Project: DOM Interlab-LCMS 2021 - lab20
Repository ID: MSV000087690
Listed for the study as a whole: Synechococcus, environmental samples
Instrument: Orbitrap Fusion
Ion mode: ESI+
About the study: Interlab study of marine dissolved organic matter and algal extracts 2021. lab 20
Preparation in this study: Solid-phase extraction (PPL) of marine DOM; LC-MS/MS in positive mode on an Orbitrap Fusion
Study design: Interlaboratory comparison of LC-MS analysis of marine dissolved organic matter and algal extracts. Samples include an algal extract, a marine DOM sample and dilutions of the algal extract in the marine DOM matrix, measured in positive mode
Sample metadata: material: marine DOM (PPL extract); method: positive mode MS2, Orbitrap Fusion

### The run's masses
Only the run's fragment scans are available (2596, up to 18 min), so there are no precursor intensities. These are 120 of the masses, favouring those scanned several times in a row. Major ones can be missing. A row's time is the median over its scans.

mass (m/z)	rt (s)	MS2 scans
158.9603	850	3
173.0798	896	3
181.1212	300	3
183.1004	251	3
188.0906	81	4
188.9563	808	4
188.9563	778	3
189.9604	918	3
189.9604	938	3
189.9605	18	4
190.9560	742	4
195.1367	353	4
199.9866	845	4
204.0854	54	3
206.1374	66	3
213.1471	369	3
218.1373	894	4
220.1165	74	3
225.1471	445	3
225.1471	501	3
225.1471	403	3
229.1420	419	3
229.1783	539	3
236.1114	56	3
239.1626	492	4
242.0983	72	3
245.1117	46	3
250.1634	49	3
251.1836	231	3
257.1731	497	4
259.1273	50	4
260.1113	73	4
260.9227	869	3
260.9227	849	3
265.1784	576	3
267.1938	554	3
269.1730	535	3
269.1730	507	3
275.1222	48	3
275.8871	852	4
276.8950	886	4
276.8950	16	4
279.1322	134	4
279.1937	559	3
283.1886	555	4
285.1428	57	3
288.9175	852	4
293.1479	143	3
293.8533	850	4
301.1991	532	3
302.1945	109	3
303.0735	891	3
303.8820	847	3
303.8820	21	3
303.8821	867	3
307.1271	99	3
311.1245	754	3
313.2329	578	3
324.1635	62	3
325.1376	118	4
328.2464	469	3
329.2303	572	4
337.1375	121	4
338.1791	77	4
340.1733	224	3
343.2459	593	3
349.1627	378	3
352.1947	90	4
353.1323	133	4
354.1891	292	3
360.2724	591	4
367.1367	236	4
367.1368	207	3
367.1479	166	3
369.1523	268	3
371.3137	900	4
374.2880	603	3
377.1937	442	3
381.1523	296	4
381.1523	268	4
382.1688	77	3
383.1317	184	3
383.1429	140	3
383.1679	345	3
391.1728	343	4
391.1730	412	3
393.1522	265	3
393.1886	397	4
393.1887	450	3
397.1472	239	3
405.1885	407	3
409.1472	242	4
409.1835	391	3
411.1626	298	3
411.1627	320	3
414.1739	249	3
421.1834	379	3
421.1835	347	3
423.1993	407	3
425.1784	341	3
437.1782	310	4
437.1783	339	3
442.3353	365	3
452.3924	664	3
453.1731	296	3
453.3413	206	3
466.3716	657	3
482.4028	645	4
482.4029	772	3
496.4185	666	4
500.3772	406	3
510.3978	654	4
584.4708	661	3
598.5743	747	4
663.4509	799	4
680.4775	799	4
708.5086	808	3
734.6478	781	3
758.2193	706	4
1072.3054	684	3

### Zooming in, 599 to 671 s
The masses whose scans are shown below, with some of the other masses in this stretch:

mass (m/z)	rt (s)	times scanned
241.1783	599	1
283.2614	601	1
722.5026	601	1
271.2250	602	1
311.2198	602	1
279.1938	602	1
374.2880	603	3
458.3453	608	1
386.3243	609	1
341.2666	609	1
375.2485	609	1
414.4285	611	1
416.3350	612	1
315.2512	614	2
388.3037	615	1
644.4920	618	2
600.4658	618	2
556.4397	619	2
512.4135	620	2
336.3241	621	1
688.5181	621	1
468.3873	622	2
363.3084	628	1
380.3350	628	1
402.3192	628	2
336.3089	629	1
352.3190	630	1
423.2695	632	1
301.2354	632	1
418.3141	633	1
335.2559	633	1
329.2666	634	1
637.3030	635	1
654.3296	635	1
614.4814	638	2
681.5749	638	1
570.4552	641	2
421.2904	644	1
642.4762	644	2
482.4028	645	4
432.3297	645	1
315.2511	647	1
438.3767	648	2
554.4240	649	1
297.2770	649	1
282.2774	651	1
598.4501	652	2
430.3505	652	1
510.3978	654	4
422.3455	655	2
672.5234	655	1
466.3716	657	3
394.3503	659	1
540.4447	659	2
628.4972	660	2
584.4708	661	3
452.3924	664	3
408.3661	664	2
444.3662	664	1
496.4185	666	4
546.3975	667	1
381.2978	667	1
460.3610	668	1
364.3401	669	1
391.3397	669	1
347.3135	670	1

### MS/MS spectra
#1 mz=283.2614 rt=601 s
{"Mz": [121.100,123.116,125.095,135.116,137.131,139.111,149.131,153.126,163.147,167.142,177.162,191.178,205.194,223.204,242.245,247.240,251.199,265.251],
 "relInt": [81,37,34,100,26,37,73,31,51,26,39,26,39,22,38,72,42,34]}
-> C18H35O2+; most likely C18H34O2 as [M+H]+. No structure assigned.
Assigned peaks: m/z 121.100 C9H13+ | m/z 123.116 C9H15+ | m/z 125.095 C8H13O+ | m/z 135.116 C10H15+ | m/z 137.131 C10H17+ | m/z 139.111 C9H15O+ | m/z 149.131 C11H17+ | m/z 153.126 C10H17O+ | m/z 167.142 C11H19O+ | m/z 205.194 C15H25+ | m/z 223.204 C15H27O+ | m/z 247.240 C18H31+ | m/z 265.251 C18H33O+

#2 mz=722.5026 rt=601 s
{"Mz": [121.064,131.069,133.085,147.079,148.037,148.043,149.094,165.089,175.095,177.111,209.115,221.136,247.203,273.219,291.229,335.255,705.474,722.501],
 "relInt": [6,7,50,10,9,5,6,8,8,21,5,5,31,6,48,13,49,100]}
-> [M+NH4]+ of C37H68O12; a weak lead is CCCCCCCCCc1ccc(OCCOCCOCCOCCOCCOCCOCCOCCOCCOCCOCCO)cc1 or something close to it. Likely class: Phenol ethers.
Possible structures for C37H68O12 [M+NH4]+ (probability): CCCCCCCCCc1ccc(OCCOCCOCCOCCOCCOCCOCCOCCOCCOCCOCCO)cc1: 39% | CCCCCCC(C)(C)c1ccc(OCCOCCOCCOCCOCCOCCOCCOCCOCCOCCOCCO)cc1: 5% | CCC(C)CCC(CC)c1ccc(OCCOCCOCCOCCOCCOCCOCCOCCOCCOCCOCCO)cc1: 5% | CCCCCC(C)(CC)c1ccc(OCCOCCOCCOCCOCCOCCOCCOCCOCCOCCOCCO)cc1: 4% | not listed: 47%
Assigned peaks: m/z 121.064 C8H9O+ | m/z 131.069 C6H11O3+ | m/z 133.085 C6H13O3+ | m/z 147.079 C10H11O+ | m/z 149.094 C10H13O+ | m/z 165.089 C10H13O2+ | m/z 175.095 C8H15O4+ | m/z 177.111 C8H17O4+ | m/z 209.115 C12H17O3+ | m/z 221.136 C10H21O5+ | m/z 247.203 C17H27O+ | m/z 273.219 C19H29O+ | m/z 291.229 C19H31O2+ | m/z 335.255 C21H35O3+ | m/z 705.474 C37H69O12+ | m/z 722.501 precursor

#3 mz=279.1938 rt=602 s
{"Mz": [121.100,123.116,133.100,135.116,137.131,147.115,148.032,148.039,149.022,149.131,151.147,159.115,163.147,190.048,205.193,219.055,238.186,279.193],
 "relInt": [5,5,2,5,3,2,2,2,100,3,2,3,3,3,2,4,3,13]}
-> The ion is C17H27O3+.

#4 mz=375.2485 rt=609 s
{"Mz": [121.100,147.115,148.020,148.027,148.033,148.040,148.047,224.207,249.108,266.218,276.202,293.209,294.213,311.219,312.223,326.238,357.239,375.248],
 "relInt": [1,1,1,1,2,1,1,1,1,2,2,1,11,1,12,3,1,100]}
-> Fragments with one fitting formula: 147.115 C11H15+, 121.100 C9H13+.

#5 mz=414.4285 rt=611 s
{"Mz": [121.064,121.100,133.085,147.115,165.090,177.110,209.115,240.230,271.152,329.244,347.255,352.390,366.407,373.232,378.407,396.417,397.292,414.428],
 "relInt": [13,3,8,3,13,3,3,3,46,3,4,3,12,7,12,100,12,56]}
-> Precursor loses H2O to 396.417, 2 H2O to 378.407. Fragments with one fitting formula: 165.090 C10H13O2+, 133.085 C6H13O3+, 121.064 C8H9O+.

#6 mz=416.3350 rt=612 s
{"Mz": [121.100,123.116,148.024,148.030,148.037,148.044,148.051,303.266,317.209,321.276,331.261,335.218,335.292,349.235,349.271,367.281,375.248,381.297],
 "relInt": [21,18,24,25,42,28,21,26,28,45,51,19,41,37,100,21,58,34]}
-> C23H46NO5+; most likely C23H42O5 as [M+NH4]+. No structure assigned.

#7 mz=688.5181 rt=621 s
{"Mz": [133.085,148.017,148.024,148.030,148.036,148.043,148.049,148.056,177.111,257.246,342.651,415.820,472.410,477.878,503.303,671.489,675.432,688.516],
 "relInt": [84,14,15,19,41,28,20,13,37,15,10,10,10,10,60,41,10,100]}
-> Precursor loses NH3 to 671.489. Fragments with one fitting formula: 133.085 C6H13O3+.

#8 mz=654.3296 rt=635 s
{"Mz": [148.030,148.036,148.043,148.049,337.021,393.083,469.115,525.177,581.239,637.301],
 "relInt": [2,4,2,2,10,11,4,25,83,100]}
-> [M+NH4]+ of C33H50O8P2; best candidate, uncertain: CC(C)(C)c1ccc(OP2(=O)OCC3(CO2)COP(=O)(Oc2ccc(C(C)(C)C)cc2C(C)(C)C)OC3)c(C(C)(C)C)c1.
Possible structures for C33H50O8P2 [M+NH4]+ (probability): CC(C)(C)c1ccc(OP2(=O)OCC3(CO2)COP(=O)(Oc2ccc(C(C)(C)C)cc2C(C)(C)C)OC3)c(C(C)(C)C)c1: 62% | not listed: 38%
Assigned peaks: m/z 337.021 C11H15O8P2+ | m/z 393.083 C15H23O8P2+ | m/z 525.177 C25H35O8P2+ | m/z 581.239 C29H43O8P2+ | m/z 637.301 C33H51O8P2+

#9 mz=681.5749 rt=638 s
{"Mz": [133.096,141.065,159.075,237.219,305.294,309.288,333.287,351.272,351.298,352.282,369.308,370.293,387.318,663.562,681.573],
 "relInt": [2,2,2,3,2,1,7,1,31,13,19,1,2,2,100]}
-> [M+H]+ of C40H76N2O6; a weak lead is CCCCCCCCCCCCCC(CC(=O)NC(CCCN)C(=O)O)OC(=O)CC(O)CCCCCCCC1CC1CCCCCC or something close to it.
Possible structures for C40H76N2O6 [M+H]+ (probability): CCCCCCCCCCCCCC(CC(=O)NC(CCCN)C(=O)O)OC(=O)CC(O)CCCCCCCC1CC1CCCCCC: 34% | CCCCCCCCCCCCCC(CC(=O)NC(CCCN)C(=O)O)OC(=O)C(O)CCCCCCCCC1CC1CCCCCC: 23% | not listed: 43%
Assigned peaks: m/z 133.096 C5H13N2O2+ | m/z 141.065 C6H9N2O2+ | m/z 159.075 C6H11N2O3+ | m/z 237.219 C16H29O+ | m/z 309.288 C19H37N2O+ | m/z 333.287 C21H37N2O+ | m/z 351.298 C21H39N2O2+ | m/z 352.282 C21H38NO3+ | m/z 369.308 C21H41N2O3+ | m/z 387.318 C21H43N2O4+ | m/z 663.562 C40H75N2O5+ | m/z 681.573 precursor

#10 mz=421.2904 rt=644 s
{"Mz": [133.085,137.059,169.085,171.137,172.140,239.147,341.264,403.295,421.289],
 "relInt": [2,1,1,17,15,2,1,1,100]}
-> C23H42NaO5+; most likely C23H42O5 as [M+Na]+. No structure assigned. Another ion of the same compound would help confirm this.
Assigned peaks: m/z 169.085 C9H13O3+ | m/z 171.137 C10H19O2+ | m/z 341.264 C18H38NaO4+ | m/z 421.289 precursor

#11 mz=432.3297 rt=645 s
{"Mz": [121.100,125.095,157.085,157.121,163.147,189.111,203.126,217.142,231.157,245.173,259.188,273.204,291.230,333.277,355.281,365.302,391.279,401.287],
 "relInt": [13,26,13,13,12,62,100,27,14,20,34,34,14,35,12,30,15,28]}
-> C23H46NO6+; most likely C23H42O6 as [M+NH4]+. No structure assigned.
Assigned peaks: m/z 121.100 C9H13+ | m/z 125.095 C8H13O+ | m/z 157.085 C8H13O3+ | m/z 157.121 C9H17O2+ | m/z 163.147 C12H19+ | m/z 189.111 C9H17O4+ | m/z 203.126 C10H19O4+ | m/z 217.142 C11H21O4+ | m/z 231.157 C12H23O4+ | m/z 245.173 C13H25O4+ | m/z 259.188 C14H27O4+ | m/z 273.204 C15H29O4+ | m/z 333.277 C22H37O2+ | m/z 355.281 C21H39O4+ | m/z 401.287 C22H41O6+

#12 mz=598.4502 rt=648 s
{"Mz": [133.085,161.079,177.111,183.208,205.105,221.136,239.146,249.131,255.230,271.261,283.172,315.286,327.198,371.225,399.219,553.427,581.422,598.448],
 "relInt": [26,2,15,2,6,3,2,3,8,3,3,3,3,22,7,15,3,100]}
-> Best ion formula, uncertain: C30H64NO10+. This scan alone may not settle the call.
Possible structures for C30H60O10 [M+NH4]+ (probability): CCCCCCCCCCCCCC(=O)OCCOCCOCCOCCOCCOCCOCCOCCO: 45% | not listed: 55%
Assigned peaks: m/z 133.085 C6H13O3+ | m/z 161.079 C7H13O4+ | m/z 177.111 C8H17O4+ | m/z 183.208 C13H27+ | m/z 205.105 C9H17O5+ | m/z 221.136 C10H21O5+ | m/z 239.146 C10H23O6+ | m/z 249.131 C11H21O6+ | m/z 255.230 C16H31O2+ | m/z 271.261 C17H35O2+ | m/z 283.172 C12H27O7+ | m/z 315.286 C19H39O3+ | m/z 327.198 C14H31O8+ | m/z 371.225 C16H35O9+ | m/z 399.219 C17H35O10+ | m/z 553.427 C29H61O9+ | m/z 581.422 C30H61O10+ | m/z 598.448 precursor

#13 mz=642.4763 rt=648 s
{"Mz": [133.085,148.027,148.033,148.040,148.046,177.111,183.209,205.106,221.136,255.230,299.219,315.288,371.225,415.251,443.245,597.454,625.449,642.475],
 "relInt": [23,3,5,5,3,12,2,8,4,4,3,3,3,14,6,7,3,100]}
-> Precursor loses NH3 to 625.449, CH3NO to 597.454. Fragments with one fitting formula: 133.085 C6H13O3+.

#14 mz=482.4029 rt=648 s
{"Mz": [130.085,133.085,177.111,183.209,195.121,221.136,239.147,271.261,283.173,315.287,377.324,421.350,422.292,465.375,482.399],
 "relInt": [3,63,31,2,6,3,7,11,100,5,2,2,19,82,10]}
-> C25H56NO7+; most likely C25H52O7 as [M+NH4]+. No structure assigned.
Possible structures for C25H52O7 [M+NH4]+ (probability): CCCCCCCCCCCCCOCCOCCOCCOCCOCCOCCO: 33% | CC(C)CCCCCCCCCCOCCOCCOCCOCCOCCOCCO: 15% | not listed: 52%
Assigned peaks: m/z 195.121 C8H19O5+ | m/z 239.147 C10H23O6+ | m/z 283.173 C12H27O7+ | m/z 465.375 C25H53O7+ | m/z 482.399 precursor

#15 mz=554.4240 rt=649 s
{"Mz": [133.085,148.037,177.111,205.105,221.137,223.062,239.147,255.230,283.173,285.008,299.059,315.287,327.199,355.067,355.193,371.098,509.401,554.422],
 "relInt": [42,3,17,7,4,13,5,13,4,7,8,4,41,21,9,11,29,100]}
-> Best ion formula, uncertain: C28H60NO9+. This scan alone may not settle the call.
Possible structures for C28H56O9 [M+NH4]+ (probability): CCCCCCCCCCCCCC(=O)OCCOCCOCCOCCOCCOCCOCCO: 46% | not listed: 54%
Assigned peaks: m/z 133.085 C6H13O3+ | m/z 177.111 C8H17O4+ | m/z 205.105 C9H17O5+ | m/z 221.137 C10H21O5+ | m/z 239.147 C10H23O6+ | m/z 255.230 C16H31O2+ | m/z 283.173 C12H27O7+ | m/z 315.287 C19H39O3+ | m/z 327.199 C14H31O8+ | m/z 355.193 C15H31O9+ | m/z 509.401 C27H57O8+ | m/z 554.422 precursor

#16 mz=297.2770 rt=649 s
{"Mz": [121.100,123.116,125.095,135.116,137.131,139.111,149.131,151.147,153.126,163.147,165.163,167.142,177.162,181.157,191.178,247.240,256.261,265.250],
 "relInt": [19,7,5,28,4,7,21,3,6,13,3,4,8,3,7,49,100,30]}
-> The ion is C19H37O2+.
Assigned peaks: m/z 121.100 C9H13+ | m/z 123.116 C9H15+ | m/z 125.095 C8H13O+ | m/z 135.116 C10H15+ | m/z 139.111 C9H15O+ | m/z 149.131 C11H17+ | m/z 153.126 C10H17O+ | m/z 163.147 C12H19+ | m/z 167.142 C11H19O+ | m/z 247.240 C18H31+ | m/z 265.250 C18H33O+

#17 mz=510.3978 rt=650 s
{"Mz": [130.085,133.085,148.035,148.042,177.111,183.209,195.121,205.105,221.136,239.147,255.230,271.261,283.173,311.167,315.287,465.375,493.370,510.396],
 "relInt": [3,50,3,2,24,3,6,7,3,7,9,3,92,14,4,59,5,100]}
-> Ranked ion formulas (unconfirmed): C26H56NO8+, score 0.29. Precursor loses CH3NO to 465.375. Fragments with one fitting formula: 133.085 C6H13O3+.

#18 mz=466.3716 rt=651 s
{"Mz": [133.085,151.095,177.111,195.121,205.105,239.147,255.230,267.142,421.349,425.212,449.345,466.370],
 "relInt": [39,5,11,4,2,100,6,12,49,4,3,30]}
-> C24H52NO7+; most likely C24H48O7 as [M+NH4]+. No structure assigned.
Assigned peaks: m/z 151.095 C6H15O4+ | m/z 195.121 C8H19O5+ | m/z 239.147 C10H23O6+ | m/z 255.230 C16H31O2+ | m/z 267.142 C11H23O7+ | m/z 421.349 C23H49O6+ | m/z 466.370 precursor

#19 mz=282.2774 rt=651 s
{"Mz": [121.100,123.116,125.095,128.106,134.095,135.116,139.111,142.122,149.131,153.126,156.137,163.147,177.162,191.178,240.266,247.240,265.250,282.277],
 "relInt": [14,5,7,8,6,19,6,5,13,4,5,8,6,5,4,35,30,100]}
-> Tentatively the lipid FA 18:1 amide (C18H35NO, [M+H]+).
Assigned peaks: m/z 121.100 C9H13+ | m/z 123.116 C9H15+ | m/z 125.095 C8H13O+ | m/z 128.106 C7H14NO+ | m/z 135.116 C10H15+ | m/z 139.111 C9H15O+ | m/z 142.122 C8H16NO+ | m/z 149.131 C11H17+ | m/z 153.126 C10H17O+ | m/z 156.137 C9H18NO+ | m/z 240.266 C16H34N+ | m/z 247.240 C18H31+ | m/z 265.250 C18H33O+ | m/z 282.277 precursor

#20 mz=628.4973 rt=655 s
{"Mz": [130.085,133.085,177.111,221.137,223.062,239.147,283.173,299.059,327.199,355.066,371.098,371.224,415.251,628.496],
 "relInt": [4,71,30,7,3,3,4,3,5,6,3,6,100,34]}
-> C32H70NO10+; most likely C32H66O10 as [M+NH4]+. No structure assigned.
Possible structures for C32H66O10 [M+NH4]+ (probability): CCCCCCCCCCCCCCOCCOCCOCCOCCOCCOCCOCCOCCOCCO: 51% | not listed: 49%
Assigned peaks: m/z 133.085 C6H13O3+ | m/z 177.111 C8H17O4+ | m/z 221.137 C10H21O5+ | m/z 283.173 C12H27O7+ | m/z 327.199 C14H31O8+ | m/z 371.224 C16H35O9+ | m/z 415.251 C18H39O10+ | m/z 628.496 precursor

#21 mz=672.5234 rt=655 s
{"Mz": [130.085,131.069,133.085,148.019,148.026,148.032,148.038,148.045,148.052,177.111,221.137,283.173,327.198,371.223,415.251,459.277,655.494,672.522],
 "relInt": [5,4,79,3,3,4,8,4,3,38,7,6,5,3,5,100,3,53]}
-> Fragments with one fitting formula: 133.085 C6H13O3+, 130.085 C6H12NO2+.

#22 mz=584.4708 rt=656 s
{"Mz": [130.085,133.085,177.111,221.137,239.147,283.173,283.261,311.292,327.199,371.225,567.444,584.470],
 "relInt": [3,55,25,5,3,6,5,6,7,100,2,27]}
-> Best ion formula, uncertain: C30H66NO9+. Likely class: Organooxygen compounds.
Possible structures for C30H62O9 [M+NH4]+ (probability): CCCCCCCCCCCCCCOCCOCCOCCOCCOCCOCCOCCOCCO: 47% | not listed: 53%
Assigned peaks: m/z 133.085 C6H13O3+ | m/z 177.111 C8H17O4+ | m/z 221.137 C10H21O5+ | m/z 283.173 C12H27O7+ | m/z 283.261 C18H35O2+ | m/z 311.292 C20H39O2+ | m/z 327.199 C14H31O8+ | m/z 371.225 C16H35O9+ | m/z 584.470 precursor

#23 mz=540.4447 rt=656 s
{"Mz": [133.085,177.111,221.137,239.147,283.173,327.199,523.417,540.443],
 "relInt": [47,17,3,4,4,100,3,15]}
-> C28H62NO8+; most likely C28H58O8 as [M+NH4]+. No structure assigned.
Possible structures for C28H58O8 [M+NH4]+ (probability): CCCCCCCCCCCCCCOCCOCCOCCOCCOCCOCCOCCO: 51% | CCCCCCCCCCCCC(C)OCCOCCOCCOCCOCCOCCOCCO (in silico): 3% | not listed: 46%
Assigned peaks: m/z 239.147 C10H23O6+ | m/z 283.173 C12H27O7+ | m/z 327.199 C14H31O8+ | m/z 540.443 precursor

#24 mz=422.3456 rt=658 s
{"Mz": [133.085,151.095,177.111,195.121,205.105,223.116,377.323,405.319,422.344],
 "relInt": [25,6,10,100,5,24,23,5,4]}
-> Best ion formula, uncertain: C22H48NO6+.
Assigned peaks: m/z 151.095 C6H15O4+ | m/z 195.121 C8H19O5+ | m/z 205.105 C9H17O5+ | m/z 223.116 C9H19O6+ | m/z 377.323 C21H45O5+ | m/z 405.319 C22H45O6+ | m/z 422.344 precursor

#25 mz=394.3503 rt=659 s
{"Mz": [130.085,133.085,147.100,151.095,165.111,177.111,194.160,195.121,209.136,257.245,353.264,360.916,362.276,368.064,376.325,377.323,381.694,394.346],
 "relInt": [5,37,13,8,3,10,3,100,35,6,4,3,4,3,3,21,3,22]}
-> C21H48NO5+; most likely C21H44O5 as [M+NH4]+. No structure assigned.
Possible structures for C21H44O5 [M+NH4]+ (probability): 2-[2-[2-(2-tridecoxyethoxy)ethoxy]ethoxy]ethanol, CCCCCCCCCCCCCOCCOCCOCCOCCO: 38% | not listed: 62%
Assigned peaks: m/z 147.100 C7H15O3+ | m/z 151.095 C6H15O4+ | m/z 195.121 C8H19O5+ | m/z 209.136 C9H21O5+ | m/z 377.323 C21H45O5+ | m/z 394.346 precursor

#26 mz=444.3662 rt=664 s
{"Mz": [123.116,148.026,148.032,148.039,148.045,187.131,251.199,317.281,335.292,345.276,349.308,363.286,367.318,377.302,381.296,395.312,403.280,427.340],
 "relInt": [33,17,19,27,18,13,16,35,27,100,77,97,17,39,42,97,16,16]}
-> C25H50NO5+; most likely C25H46O5 as [M+NH4]+. No structure assigned.
Assigned peaks: m/z 123.116 C9H15+ | m/z 187.131 C10H19O3+ | m/z 317.281 C22H37O+ | m/z 335.292 C22H39O2+ | m/z 345.276 C23H37O2+ | m/z 349.308 C23H41O2+ | m/z 363.286 C23H39O3+ | m/z 367.318 C23H43O3+ | m/z 377.302 C24H41O3+ | m/z 381.296 C23H41O4+ | m/z 395.312 C24H43O4+ | m/z 427.340 C25H47O5+

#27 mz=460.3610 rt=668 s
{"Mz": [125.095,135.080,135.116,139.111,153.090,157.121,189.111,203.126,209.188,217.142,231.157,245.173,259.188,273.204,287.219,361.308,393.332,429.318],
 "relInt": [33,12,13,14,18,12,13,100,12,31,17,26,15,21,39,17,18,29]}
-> C25H50NO6+; most likely C25H46O6 as [M+NH4]+. No structure assigned.
Assigned peaks: m/z 125.095 C8H13O+ | m/z 135.080 C9H11O+ | m/z 135.116 C10H15+ | m/z 139.111 C9H15O+ | m/z 153.090 C9H13O2+ | m/z 157.121 C9H17O2+ | m/z 189.111 C9H17O4+ | m/z 203.126 C10H19O4+ | m/z 209.188 C14H25O+ | m/z 217.142 C11H21O4+ | m/z 231.157 C12H23O4+ | m/z 245.173 C13H25O4+ | m/z 259.188 C14H27O4+ | m/z 273.204 C15H29O4+ | m/z 287.219 C16H31O4+ | m/z 361.308 C24H41O2+ | m/z 429.318 C24H45O6+

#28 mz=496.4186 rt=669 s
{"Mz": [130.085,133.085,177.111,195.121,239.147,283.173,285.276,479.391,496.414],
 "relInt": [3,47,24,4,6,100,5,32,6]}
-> C26H58NO7+; most likely C26H54O7 as [M+NH4]+. No structure assigned.
Assigned peaks: m/z 195.121 C8H19O5+ | m/z 239.147 C10H23O6+ | m/z 283.173 C12H27O7+ | m/z 479.391 C26H55O7+ | m/z 496.414 precursor

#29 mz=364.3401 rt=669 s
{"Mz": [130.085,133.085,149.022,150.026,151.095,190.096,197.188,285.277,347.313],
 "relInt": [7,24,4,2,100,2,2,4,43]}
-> C20H46NO4+; most likely C20H42O4 as [M+NH4]+. No structure assigned. Likely class: Organooxygen compounds.
Possible structures for C20H42O4 [M+NH4]+ (probability): 2-[2-(2-tetradecoxyethoxy)ethoxy]ethanol, CCCCCCCCCCCCCCOCCOCCOCCO: 45% | CCC(C)CCCCCCCCCCOCCOCCOCCO (in silico): 3% | not listed: 52%
Assigned peaks: m/z 151.095 C6H15O4+ | m/z 285.277 C18H37O2+ | m/z 347.313 C20H43O4+

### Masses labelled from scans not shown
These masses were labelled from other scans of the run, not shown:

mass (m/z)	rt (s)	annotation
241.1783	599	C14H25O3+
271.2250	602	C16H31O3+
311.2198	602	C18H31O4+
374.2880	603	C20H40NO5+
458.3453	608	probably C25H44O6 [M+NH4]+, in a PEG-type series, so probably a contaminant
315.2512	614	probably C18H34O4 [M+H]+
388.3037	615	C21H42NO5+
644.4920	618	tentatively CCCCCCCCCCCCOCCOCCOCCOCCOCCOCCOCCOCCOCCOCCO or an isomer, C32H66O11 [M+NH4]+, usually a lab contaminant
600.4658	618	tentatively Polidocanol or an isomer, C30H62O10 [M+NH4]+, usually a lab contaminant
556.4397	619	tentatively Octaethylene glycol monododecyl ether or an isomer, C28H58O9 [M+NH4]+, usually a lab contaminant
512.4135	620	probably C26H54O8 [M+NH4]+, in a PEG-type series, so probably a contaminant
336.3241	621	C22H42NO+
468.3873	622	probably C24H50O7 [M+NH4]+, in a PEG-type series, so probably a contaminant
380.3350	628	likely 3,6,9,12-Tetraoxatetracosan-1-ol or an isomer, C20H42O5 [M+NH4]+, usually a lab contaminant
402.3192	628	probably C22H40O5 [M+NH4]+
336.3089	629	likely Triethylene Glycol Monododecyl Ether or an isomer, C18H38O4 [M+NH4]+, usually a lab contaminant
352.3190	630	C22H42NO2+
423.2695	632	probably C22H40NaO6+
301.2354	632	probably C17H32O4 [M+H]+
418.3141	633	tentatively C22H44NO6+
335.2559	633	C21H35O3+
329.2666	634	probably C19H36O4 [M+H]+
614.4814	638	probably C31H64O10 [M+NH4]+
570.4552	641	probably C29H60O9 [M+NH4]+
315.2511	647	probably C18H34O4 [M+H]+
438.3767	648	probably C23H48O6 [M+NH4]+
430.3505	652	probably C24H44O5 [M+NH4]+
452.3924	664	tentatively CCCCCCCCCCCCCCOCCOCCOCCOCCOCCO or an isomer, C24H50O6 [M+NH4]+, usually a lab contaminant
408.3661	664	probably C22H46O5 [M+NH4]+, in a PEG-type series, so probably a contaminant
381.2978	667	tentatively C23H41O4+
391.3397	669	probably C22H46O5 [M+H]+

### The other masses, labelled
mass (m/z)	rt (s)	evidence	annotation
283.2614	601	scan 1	probably C18H34O2 [M+H]+
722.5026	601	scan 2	tentatively CCCCCCCCCc1ccc(OCCOCCOCCOCCOCCOCCOCCOCCOCCOCCOCCO)cc1 or an isomer, C37H68O12 [M+NH4]+, usually a lab contaminant
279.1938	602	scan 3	probably C17H27O3+
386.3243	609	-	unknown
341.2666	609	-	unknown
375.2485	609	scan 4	unknown
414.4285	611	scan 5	unknown
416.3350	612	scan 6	probably C23H42O5 [M+NH4]+
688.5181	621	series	probably an ethoxylated polymer, one of a series with steps of C2H4O
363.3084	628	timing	probably [M+H]+ of the molecule that gives 380.3350 (likely 3,6,9,12-Tetraoxatetracosan-1-ol or an isomer), usually a lab contaminant
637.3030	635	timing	probably [M+H]+ of the molecule that gives 654.3296 (C33H50O8P2), usually a lab contaminant
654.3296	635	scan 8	tentatively CC(C)(C)c1ccc(OP2(=O)OCC3(CO2)COP(=O)(Oc2ccc(C(C)(C)C)cc2C(C)(C)C)OC3)c(C(C)(C)C)c1, C33H50O8P2 [M+NH4]+, usually a lab contaminant
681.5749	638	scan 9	tentatively CCCCCCCCCCCCCC(CC(=O)NC(CCCN)C(=O)O)OC(=O)CC(O)CCCCCCCC1CC1CCCCCC or an isomer, C40H76N2O6 [M+H]+
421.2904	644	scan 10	probably C23H42O5 [M+Na]+
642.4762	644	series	probably an ethoxylated polymer, one of a series with steps of C2H4O
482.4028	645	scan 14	probably C25H52O7 [M+NH4]+
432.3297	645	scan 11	probably C23H42O6 [M+NH4]+
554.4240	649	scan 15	tentatively C28H60NO9+, in a PEG-type series, so probably a contaminant
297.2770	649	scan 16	C19H37O2+
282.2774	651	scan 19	tentatively FA 18:1 amide, C18H35NO [M+H]+, usually a lab contaminant
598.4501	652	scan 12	tentatively C30H64NO10+, in a PEG-type series, so probably a contaminant
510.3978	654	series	probably an ethoxylated polymer, one of a series with steps of C2H4O
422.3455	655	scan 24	tentatively C22H48NO6+, in a PEG-type series, so probably a contaminant
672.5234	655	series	probably an ethoxylated polymer, one of a series with steps of C2H4O
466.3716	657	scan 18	probably C24H48O7 [M+NH4]+, in a PEG-type series, so probably a contaminant
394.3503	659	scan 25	probably C21H44O5 [M+NH4]+
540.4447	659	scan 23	probably C28H58O8 [M+NH4]+, in a PEG-type series, so probably a contaminant
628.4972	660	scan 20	probably C32H66O10 [M+NH4]+, in a PEG-type series, so probably a contaminant
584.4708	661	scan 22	tentatively C30H66NO9+, in a PEG-type series, so probably a contaminant
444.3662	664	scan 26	probably C25H46O5 [M+NH4]+
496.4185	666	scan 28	probably C26H54O7 [M+NH4]+, in a PEG-type series, so probably a contaminant
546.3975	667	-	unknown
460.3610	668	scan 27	probably C25H46O6 [M+NH4]+
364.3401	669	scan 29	probably C20H42O4 [M+NH4]+, in a PEG-type series, so probably a contaminant
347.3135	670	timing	probably [M+H]+ of the molecule that gives 364.3401 (C20H42O4), in a PEG-type series, so probably a contaminant

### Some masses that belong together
- At 628 s, 2 masses probably come from one molecule, likely 3,6,9,12-Tetraoxatetracosan-1-ol or an isomer (C20H42O5), usually a lab contaminant: 380.3350 [M+NH4]+ and 363.3084 [M+H]+.
- At 635 s, 2 masses probably come from one molecule, tentatively CC(C)(C)c1ccc(OP2(=O)OCC3(CO2)COP(=O)(Oc2ccc(C(C)(C)C)cc2C(C)(C)C)OC3)c(C(C)(C)C)c1 (C33H50O8P2), usually a lab contaminant: 654.3296 [M+NH4]+ and 637.3030 [M+H]+.
- At 669 s, 2 masses probably come from one molecule, C20H42O4, in a PEG-type series, so probably a contaminant: 364.3401 [M+NH4]+ and 347.3135 [M+H]+.